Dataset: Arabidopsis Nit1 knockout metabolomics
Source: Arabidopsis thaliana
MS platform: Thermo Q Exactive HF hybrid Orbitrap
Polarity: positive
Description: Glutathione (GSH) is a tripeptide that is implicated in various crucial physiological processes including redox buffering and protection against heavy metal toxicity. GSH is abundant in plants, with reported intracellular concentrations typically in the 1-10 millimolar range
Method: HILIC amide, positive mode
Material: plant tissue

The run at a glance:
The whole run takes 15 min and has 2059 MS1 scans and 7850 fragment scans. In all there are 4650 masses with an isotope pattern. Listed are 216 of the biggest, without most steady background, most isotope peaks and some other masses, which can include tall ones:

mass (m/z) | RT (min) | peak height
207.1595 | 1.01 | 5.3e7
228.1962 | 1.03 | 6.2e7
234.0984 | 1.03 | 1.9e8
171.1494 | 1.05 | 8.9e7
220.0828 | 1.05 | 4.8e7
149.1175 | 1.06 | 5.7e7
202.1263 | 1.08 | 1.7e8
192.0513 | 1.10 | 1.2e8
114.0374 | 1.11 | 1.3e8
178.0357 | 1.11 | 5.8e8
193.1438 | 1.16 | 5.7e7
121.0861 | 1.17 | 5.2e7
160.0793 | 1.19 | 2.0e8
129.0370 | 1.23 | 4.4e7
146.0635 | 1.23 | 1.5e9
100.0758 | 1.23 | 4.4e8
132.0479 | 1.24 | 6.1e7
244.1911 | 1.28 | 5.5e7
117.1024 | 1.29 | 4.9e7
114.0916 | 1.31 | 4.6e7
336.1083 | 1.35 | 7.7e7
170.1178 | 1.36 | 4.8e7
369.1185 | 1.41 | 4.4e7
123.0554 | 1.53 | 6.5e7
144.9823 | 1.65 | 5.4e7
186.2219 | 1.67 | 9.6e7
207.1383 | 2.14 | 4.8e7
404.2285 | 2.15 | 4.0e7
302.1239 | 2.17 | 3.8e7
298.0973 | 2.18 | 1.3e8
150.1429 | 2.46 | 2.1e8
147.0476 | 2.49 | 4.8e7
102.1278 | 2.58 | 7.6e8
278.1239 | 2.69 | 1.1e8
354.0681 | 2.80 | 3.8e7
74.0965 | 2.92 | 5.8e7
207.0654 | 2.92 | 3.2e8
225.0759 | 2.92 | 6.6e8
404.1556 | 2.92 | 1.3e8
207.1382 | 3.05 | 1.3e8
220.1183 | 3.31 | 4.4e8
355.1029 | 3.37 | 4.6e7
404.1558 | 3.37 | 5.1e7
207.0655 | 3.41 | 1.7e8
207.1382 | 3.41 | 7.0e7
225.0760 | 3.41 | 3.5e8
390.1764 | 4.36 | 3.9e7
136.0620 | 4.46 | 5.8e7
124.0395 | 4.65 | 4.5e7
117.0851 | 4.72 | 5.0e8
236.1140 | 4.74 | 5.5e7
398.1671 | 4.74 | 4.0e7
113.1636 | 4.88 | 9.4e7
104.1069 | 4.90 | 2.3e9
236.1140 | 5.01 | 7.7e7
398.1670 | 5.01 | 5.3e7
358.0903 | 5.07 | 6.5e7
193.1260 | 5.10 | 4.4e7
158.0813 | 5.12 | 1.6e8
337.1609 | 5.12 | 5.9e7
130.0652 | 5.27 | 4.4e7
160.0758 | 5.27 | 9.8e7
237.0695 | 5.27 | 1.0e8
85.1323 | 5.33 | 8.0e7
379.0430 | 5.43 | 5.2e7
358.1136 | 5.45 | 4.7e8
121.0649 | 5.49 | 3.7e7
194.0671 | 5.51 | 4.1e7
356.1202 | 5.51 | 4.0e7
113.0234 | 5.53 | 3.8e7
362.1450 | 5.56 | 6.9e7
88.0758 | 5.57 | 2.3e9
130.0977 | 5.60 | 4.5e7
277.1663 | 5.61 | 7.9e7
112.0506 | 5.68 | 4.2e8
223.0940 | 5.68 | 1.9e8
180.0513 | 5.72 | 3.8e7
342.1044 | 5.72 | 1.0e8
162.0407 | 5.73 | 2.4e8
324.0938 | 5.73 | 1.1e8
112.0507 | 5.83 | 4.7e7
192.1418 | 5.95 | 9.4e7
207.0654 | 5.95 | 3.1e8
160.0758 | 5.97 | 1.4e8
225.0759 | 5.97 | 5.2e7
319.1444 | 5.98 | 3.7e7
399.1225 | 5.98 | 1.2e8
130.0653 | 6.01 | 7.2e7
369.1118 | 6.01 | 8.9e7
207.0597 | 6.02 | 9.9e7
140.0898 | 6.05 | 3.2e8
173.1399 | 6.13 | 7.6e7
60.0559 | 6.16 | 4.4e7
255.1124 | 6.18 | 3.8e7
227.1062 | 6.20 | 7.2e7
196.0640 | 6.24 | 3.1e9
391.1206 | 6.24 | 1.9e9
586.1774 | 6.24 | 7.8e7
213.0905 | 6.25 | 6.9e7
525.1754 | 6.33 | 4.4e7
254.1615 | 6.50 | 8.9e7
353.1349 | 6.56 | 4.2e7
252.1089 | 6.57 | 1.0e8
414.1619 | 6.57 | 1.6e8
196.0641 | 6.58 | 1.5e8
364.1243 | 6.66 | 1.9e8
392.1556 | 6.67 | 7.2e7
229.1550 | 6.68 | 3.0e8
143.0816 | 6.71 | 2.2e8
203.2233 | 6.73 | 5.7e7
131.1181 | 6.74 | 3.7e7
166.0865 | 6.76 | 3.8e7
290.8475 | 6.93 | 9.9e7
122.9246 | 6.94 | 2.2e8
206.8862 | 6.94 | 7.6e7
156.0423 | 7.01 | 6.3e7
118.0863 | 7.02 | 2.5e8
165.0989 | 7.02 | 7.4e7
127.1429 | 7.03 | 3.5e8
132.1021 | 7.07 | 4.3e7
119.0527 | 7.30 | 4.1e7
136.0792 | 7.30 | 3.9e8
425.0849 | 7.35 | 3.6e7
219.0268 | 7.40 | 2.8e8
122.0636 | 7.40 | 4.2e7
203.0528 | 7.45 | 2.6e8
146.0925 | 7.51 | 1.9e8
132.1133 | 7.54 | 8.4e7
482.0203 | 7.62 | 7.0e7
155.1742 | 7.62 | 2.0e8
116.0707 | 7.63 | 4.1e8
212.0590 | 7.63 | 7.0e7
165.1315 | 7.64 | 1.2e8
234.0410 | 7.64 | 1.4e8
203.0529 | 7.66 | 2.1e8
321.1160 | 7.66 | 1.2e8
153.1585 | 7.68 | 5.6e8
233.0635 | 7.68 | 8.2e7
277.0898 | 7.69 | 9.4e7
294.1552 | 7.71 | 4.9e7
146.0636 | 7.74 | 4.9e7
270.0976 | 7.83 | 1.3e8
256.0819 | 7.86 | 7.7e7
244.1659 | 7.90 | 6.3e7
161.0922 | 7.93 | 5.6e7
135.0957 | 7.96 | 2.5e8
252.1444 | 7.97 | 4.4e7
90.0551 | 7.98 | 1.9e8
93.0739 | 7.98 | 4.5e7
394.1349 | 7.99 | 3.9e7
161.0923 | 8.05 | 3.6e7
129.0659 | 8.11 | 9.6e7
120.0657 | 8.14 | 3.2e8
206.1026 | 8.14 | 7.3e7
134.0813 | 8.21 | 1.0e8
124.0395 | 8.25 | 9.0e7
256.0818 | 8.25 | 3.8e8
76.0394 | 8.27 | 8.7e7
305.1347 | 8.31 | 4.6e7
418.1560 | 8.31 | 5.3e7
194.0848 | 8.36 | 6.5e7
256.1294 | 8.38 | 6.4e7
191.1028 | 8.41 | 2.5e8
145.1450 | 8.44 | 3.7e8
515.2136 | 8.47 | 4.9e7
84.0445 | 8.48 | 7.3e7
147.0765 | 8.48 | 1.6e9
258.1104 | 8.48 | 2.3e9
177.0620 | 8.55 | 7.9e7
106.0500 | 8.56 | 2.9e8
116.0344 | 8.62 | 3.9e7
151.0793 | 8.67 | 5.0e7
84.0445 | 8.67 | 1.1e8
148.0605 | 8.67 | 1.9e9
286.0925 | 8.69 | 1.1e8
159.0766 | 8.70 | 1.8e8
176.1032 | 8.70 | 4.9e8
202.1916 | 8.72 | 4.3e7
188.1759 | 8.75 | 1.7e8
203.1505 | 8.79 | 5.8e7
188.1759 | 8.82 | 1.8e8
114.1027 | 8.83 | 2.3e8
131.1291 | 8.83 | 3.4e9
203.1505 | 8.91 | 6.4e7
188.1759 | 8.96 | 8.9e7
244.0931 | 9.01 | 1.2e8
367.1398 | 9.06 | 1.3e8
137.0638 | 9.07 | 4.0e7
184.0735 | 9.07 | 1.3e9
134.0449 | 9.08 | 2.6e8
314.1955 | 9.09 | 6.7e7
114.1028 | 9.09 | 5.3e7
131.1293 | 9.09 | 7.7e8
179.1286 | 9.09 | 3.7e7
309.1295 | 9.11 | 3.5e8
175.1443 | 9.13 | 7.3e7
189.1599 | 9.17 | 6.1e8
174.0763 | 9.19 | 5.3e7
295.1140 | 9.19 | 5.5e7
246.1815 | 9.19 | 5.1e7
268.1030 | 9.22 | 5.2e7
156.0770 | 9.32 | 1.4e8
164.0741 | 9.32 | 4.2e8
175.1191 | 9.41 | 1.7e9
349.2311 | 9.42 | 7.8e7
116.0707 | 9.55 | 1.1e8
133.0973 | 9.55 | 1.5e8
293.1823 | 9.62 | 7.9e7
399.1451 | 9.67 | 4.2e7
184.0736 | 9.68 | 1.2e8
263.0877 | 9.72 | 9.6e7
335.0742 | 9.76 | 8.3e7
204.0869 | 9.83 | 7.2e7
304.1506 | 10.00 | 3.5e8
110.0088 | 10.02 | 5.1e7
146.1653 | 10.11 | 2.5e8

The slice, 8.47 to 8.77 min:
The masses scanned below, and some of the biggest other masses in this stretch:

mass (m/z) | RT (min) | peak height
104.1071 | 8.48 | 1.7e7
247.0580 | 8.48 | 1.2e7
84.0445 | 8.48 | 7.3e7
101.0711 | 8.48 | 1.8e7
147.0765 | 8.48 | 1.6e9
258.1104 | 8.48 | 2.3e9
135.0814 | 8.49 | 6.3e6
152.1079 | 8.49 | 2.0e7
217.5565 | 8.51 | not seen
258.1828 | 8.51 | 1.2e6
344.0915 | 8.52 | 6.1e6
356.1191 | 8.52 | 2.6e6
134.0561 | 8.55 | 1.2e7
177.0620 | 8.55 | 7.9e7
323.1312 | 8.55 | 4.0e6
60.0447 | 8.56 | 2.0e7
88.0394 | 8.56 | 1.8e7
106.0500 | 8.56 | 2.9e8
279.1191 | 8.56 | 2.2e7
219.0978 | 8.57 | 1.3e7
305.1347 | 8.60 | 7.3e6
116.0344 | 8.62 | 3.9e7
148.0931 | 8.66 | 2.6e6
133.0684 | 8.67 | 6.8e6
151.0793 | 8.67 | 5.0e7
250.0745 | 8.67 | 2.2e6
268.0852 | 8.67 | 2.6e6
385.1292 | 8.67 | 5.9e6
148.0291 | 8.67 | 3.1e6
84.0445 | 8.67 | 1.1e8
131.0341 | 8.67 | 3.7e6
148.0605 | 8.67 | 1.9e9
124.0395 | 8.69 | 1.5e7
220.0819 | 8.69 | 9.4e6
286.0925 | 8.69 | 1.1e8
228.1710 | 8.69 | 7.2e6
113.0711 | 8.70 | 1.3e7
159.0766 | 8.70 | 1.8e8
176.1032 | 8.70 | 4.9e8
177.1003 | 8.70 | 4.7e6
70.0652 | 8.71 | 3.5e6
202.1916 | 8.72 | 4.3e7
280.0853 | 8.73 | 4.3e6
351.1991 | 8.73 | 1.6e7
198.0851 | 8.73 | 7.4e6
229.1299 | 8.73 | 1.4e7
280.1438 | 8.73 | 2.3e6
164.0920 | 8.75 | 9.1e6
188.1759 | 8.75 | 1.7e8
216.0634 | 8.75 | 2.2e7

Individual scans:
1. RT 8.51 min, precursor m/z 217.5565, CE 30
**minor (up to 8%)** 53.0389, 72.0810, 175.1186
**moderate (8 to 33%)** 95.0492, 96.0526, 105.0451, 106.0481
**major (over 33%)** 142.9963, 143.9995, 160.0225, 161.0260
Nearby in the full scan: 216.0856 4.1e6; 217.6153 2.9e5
No formula scored well. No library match.

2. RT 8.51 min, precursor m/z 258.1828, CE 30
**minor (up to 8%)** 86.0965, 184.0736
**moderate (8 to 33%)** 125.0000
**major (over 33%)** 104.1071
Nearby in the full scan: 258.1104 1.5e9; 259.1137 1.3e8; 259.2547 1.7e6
Fragments with one fitting formula: 104.1071 C5H14NO+, 86.0965 C5H12N+. Often a marker: 104.1071 (choline); isomers are possible. No formula scored well. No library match. The spectrum may be mixed.

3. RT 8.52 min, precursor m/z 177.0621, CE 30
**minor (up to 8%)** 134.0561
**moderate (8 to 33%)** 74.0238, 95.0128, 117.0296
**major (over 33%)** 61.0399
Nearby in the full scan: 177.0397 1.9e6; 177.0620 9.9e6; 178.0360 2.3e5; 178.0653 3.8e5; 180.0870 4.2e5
Likely Allantoic acid, NC(=O)NC(NC(N)=O)C(=O)O (C4H8N4O4, [M+H]+). Confidence 0.90. Class: Carboxylic acids and derivatives.
Possible structures for C4H8N4O4 [M+H]+ (probability): 0.90 Allantoic acid, NC(=O)NC(NC(N)=O)C(=O)O; 0.10 not listed
Assigned peaks: 74.0238 C2H4NO2+; 117.0296 C3H5N2O3+ (CH4N2O lost); 134.0561 C3H8N3O3+ (HNCO lost)

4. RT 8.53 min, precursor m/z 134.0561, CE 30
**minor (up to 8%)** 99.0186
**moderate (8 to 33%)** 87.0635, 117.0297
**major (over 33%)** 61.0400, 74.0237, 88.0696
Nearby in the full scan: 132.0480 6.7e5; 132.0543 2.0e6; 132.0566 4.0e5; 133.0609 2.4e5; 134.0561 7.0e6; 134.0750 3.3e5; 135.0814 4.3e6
[M+H]+ of C3H7N3O3; best candidate, uncertain: 2-ureidoglycine, NC(=O)NC(N)C(=O)O. Confidence 0.56.
Possible structures for C3H7N3O3 [M+H]+ (probability): 0.56 2-ureidoglycine, NC(=O)NC(N)C(=O)O; 0.09 2-(carbamoylamino)-2-hydroxyacetamide, NC(=O)NC(O)C(N)=O; 0.35 not listed
Assigned peaks: 74.0237 C2H4NO2+ (CH4N2O lost); 99.0186 C3H3N2O2+ (H2O + NH3 lost); 117.0297 C3H5N2O3+ (NH3 lost)

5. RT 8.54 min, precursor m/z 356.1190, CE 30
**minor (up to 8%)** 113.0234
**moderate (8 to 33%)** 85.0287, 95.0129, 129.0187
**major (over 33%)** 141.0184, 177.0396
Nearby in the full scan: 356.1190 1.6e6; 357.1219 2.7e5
Tentatively ascorbyl glucoside, O=C1OC(C(O)CO)C(O)=C1OC1OC(CO)C(O)C(O)C1O or a related isomer (C12H18O11, [M+NH4]+). Confidence 0.68.
Assigned peaks: 85.0287 C4H5O2+; 95.0129 C5H3O2+; 113.0234 C5H5O3+; 129.0187 C5H5O4+; 141.0184 C6H5O4+; 177.0396 C6H9O6+

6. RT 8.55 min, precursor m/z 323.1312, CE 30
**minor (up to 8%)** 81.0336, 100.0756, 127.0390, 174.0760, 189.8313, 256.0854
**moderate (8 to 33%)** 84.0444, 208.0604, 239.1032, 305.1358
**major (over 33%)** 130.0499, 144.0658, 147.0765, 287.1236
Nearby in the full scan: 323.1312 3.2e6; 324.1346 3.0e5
Fragments with one fitting formula: 147.0765 C5H11N2O3+, 144.0658 C6H10NO3+, 130.0499 C5H8NO3+, 100.0756 C5H10NO+, 84.0444 C4H6NO+, 81.0336 C5H5O+. Often a marker: 84.0444 (glutamate or glutamine fragment); isomers are possible. No formula scored well. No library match.

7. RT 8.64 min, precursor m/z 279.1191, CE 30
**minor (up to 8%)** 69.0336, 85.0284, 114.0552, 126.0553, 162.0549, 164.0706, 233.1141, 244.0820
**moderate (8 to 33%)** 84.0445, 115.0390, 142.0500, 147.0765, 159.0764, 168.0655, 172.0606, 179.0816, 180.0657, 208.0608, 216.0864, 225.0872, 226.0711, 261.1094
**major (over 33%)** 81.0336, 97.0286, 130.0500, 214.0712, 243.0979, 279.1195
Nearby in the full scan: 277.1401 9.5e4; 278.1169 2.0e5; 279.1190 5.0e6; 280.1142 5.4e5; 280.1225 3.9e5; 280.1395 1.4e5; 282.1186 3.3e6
Ion C10H19N2O7+, likely [M+H]+ of C10H18N2O7; structure open. Confidence 0.99.
Possible structures for C10H18N2O7 [M+H]+ (probability): 0.08 NC(=O)CCC(NCC(=O)C(O)C(O)CO)C(=O)O (in silico); 0.03 NC(=O)CCC(NC1OC(CO)C(O)C1O)C(=O)O; 0.89 not listed
Assigned peaks: 69.0336 C4H5O+; 81.0336 C5H5O+; 84.0445 C4H6NO+; 85.0284 C4H5O2+; 97.0286 C5H5O2+; 114.0552 C5H8NO2+; 115.0390 C5H7O3+; 126.0553 C6H8NO2+; 130.0500 C5H8NO3+; 142.0500 C6H8NO3+; 147.0765 C5H11N2O3+; 159.0764 C6H11N2O3+; 162.0549 C9H8NO2+; 164.0706 C9H10NO2+; 168.0655 C8H10NO3+; 172.0606 C7H10NO4+; 179.0816 C9H11N2O2+; 180.0657 C9H10NO3+; 208.0608 C10H10NO4+; 214.0712 C9H12NO5+; 216.0864 C9H14NO5+ (CH5NO2 lost); 225.0872 C10H13N2O4+ (3 H2O lost); 226.0711 C10H12NO5+ (2 H2O + NH3 lost); 233.1141 C9H17N2O5+ (CH2O2 lost); 243.0979 C10H15N2O5+ (2 H2O lost); 244.0820 C10H14NO6+ (H2O + NH3 lost); 261.1094 C10H17N2O6+ (H2O lost); 279.1195 precursor

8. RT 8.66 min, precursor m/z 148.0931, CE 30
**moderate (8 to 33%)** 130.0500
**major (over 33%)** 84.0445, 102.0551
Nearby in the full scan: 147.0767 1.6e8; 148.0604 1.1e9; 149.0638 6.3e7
No formula scored well. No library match. The spectrum may be mixed.

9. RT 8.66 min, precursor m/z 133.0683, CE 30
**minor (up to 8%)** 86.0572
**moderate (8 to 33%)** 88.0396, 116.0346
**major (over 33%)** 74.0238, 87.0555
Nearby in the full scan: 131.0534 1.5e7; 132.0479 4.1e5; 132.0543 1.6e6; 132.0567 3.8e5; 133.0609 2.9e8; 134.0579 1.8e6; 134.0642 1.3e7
No formula scored well. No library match. The spectrum may be mixed.

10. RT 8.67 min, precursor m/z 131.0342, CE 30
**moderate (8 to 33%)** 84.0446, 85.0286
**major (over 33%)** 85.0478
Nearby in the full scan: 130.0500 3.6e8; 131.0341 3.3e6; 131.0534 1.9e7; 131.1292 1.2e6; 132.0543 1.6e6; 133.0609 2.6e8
Ion C5H7O4+, likely [M+H]+ of C5H6O4; structure open. Much of the strong signal is not assigned to this ion. The spectrum may be mixed.

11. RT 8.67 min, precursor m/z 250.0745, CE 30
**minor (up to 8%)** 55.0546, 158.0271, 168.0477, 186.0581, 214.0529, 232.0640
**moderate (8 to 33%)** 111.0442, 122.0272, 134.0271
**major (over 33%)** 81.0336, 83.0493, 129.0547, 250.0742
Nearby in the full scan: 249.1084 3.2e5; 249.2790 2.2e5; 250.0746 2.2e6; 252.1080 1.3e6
Ion C9H16NO5S+, likely [M+H]+ of C9H15NO5S; structure open. Confidence 0.74. Class: Carboxylic acids and derivatives.
Assigned peaks: 55.0546 C4H7+; 81.0336 C5H5O+; 83.0493 C5H7O+; 111.0442 C6H7O2+; 122.0272 C3H8NO2S+; 129.0547 C6H9O3+; 134.0271 C4H8NO2S+; 158.0271 C6H8NO2S+ (C3H8O3 lost); 168.0477 C8H10NOS+; 186.0581 C8H12NO2S+ (CH2O2 + H2O lost); 214.0529 C9H12NO3S+ (2 H2O lost); 232.0640 C9H14NO4S+ (H2O lost); 250.0742 precursor

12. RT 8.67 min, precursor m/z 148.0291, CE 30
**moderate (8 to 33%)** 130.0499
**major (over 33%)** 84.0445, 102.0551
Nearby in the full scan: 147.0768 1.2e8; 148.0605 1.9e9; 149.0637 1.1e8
Fragments with one fitting formula: 102.0551 C4H8NO2+, 84.0445 C4H6NO+. Often a marker: 84.0445 (glutamate or glutamine fragment); isomers are possible. No formula scored well. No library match. The spectrum may be mixed.

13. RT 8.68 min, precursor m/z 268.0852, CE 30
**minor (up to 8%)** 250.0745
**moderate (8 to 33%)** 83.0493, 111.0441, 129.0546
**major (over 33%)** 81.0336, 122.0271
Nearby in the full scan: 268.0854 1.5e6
Ion formula probably C9H18NO6S+. Confidence 0.81.
Assigned peaks: 81.0336 C5H5O+; 83.0493 C5H7O+; 111.0441 C6H7O2+; 122.0271 C3H8NO2S+; 129.0546 C6H9O3+; 250.0745 C9H16NO5S+ (H2O lost)

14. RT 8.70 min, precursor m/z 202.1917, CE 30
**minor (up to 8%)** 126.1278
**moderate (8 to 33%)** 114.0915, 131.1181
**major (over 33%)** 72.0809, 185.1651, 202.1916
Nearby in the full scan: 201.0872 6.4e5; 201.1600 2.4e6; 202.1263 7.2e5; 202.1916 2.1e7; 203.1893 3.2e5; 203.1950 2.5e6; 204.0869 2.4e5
Likely N-[4-(4-aminobutylamino)butyl]acetamide, CC(=O)NCCCCNCCCCN (C10H23N3O, [M+H]+). Confidence 0.74.
Possible structures for C10H23N3O [M+H]+ (probability): 0.74 N-[4-(4-aminobutylamino)butyl]acetamide, CC(=O)NCCCCNCCCCN; 0.26 not listed
Assigned peaks: 72.0809 C4H10N+; 114.0915 C6H12NO+ (C4H12N2 lost); 126.1278 C8H16N+ (C2H8N2O lost); 131.1181 C6H15N2O+ (C4H9N lost); 185.1651 C10H21N2O+ (NH3 lost); 202.1916 precursor

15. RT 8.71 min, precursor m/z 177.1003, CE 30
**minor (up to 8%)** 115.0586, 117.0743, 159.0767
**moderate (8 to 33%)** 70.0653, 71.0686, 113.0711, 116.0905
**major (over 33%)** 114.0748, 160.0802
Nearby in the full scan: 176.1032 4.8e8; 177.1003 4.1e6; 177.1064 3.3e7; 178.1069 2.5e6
Ion formula probably C8H14N2NaO+. Another ion of the same compound would help confirm this. Much of the strong signal is not assigned to this ion. The spectrum may be mixed.

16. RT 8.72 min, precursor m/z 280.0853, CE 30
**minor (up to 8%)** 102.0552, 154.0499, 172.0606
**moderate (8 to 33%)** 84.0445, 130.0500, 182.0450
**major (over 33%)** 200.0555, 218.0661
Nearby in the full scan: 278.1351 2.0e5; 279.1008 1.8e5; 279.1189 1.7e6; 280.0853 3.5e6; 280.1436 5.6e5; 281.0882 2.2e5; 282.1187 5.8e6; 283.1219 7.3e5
Ion formula probably C10H18NO6S+. Confidence 0.80.
Assigned peaks: 84.0445 C4H6NO+; 102.0552 C4H8NO2+; 130.0500 C5H8NO3+; 154.0499 C7H8NO3+; 172.0606 C7H10NO4+; 182.0450 C8H8NO4+; 200.0555 C8H10NO5+; 218.0661 C8H12NO6+ (C2H6S lost)

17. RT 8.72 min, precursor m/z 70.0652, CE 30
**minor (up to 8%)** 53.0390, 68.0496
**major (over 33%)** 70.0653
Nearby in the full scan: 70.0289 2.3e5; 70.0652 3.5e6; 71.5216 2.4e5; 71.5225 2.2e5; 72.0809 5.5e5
Composition C4H8N+; not identified further. Possibly formed in the source.

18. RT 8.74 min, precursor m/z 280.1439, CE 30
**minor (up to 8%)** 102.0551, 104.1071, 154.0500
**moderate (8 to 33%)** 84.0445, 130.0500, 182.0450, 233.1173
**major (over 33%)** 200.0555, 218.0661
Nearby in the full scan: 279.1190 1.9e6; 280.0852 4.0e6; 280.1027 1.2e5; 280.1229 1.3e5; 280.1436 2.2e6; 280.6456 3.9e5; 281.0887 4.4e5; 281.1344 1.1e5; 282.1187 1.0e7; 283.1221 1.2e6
Fragments with one fitting formula: 130.0500 C5H8NO3+, 84.0445 C4H6NO+. No formula scored well. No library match. The spectrum may be mixed.

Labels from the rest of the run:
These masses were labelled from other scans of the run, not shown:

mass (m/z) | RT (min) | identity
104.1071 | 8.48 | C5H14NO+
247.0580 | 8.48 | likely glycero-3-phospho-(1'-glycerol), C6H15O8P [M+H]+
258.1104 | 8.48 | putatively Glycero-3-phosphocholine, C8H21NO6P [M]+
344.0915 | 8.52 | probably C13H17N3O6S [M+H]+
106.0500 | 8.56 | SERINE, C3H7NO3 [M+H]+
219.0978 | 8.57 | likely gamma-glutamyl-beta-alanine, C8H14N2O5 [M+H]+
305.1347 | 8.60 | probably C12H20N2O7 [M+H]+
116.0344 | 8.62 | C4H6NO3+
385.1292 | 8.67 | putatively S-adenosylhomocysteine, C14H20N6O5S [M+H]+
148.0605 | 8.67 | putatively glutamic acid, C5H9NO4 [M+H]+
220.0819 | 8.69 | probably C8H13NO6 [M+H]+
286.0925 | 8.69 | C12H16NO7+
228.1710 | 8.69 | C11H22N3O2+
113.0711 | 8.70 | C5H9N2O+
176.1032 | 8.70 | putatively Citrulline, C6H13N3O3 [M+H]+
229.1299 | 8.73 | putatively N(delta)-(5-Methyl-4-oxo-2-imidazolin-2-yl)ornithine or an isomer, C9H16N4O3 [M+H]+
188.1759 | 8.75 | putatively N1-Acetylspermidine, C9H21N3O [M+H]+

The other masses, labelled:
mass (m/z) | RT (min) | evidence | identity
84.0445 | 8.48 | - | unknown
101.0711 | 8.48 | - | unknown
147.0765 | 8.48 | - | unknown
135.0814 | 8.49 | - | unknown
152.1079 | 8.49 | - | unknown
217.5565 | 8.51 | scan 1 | unknown
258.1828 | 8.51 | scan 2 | unknown
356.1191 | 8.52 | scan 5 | tentatively ascorbyl glucoside or an isomer, C12H18O11 [M+NH4]+
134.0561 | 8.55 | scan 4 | tentatively 2-ureidoglycine, C3H7N3O3 [M+H]+
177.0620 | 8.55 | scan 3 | likely Allantoic acid, C4H8N4O4 [M+H]+
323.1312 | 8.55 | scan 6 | unknown
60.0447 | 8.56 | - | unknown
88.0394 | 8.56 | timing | probably [M+H-H2O]+ of the molecule that gives 106.0500 (SERINE)
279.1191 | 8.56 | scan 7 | probably C10H18N2O7 [M+H]+
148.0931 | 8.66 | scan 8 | unknown
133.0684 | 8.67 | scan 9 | unknown
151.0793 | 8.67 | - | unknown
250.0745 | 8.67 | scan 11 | probably C9H15NO5S [M+H]+
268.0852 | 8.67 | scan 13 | tentatively C9H18NO6S+
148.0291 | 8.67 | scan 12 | unknown
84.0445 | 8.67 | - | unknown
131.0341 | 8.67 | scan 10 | probably C5H6O4 [M+H]+ (the spectrum may be mixed)
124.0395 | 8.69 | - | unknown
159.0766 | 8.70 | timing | probably [M+H-NH3]+ of the molecule that gives 176.1032 (putatively Citrulline)
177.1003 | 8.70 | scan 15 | tentatively C8H14N2NaO+ (the spectrum may be mixed)
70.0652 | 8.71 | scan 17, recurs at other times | probably C4H8N+ (perhaps background, or a peak's tail)
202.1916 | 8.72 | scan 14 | likely N-[4-(4-aminobutylamino)butyl]acetamide, C10H23N3O [M+H]+
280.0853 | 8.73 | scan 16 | tentatively C10H18NO6S+
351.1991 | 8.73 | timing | probably [2M+H]+ of the molecule that gives 176.1032 (putatively Citrulline)
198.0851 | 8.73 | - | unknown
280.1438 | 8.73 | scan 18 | unknown
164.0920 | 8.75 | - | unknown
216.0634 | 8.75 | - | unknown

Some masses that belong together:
- At 8.56 min, 2 masses probably come from one molecule, SERINE (C3H7NO3): 106.0500 [M+H]+ and 88.0394 [M+H-H2O]+.
- At 8.70 min, 3 masses probably come from one molecule, putatively Citrulline (C6H13N3O3): 176.1032 [M+H]+, 351.1991 [2M+H]+ and 159.0766 [M+H-NH3]+.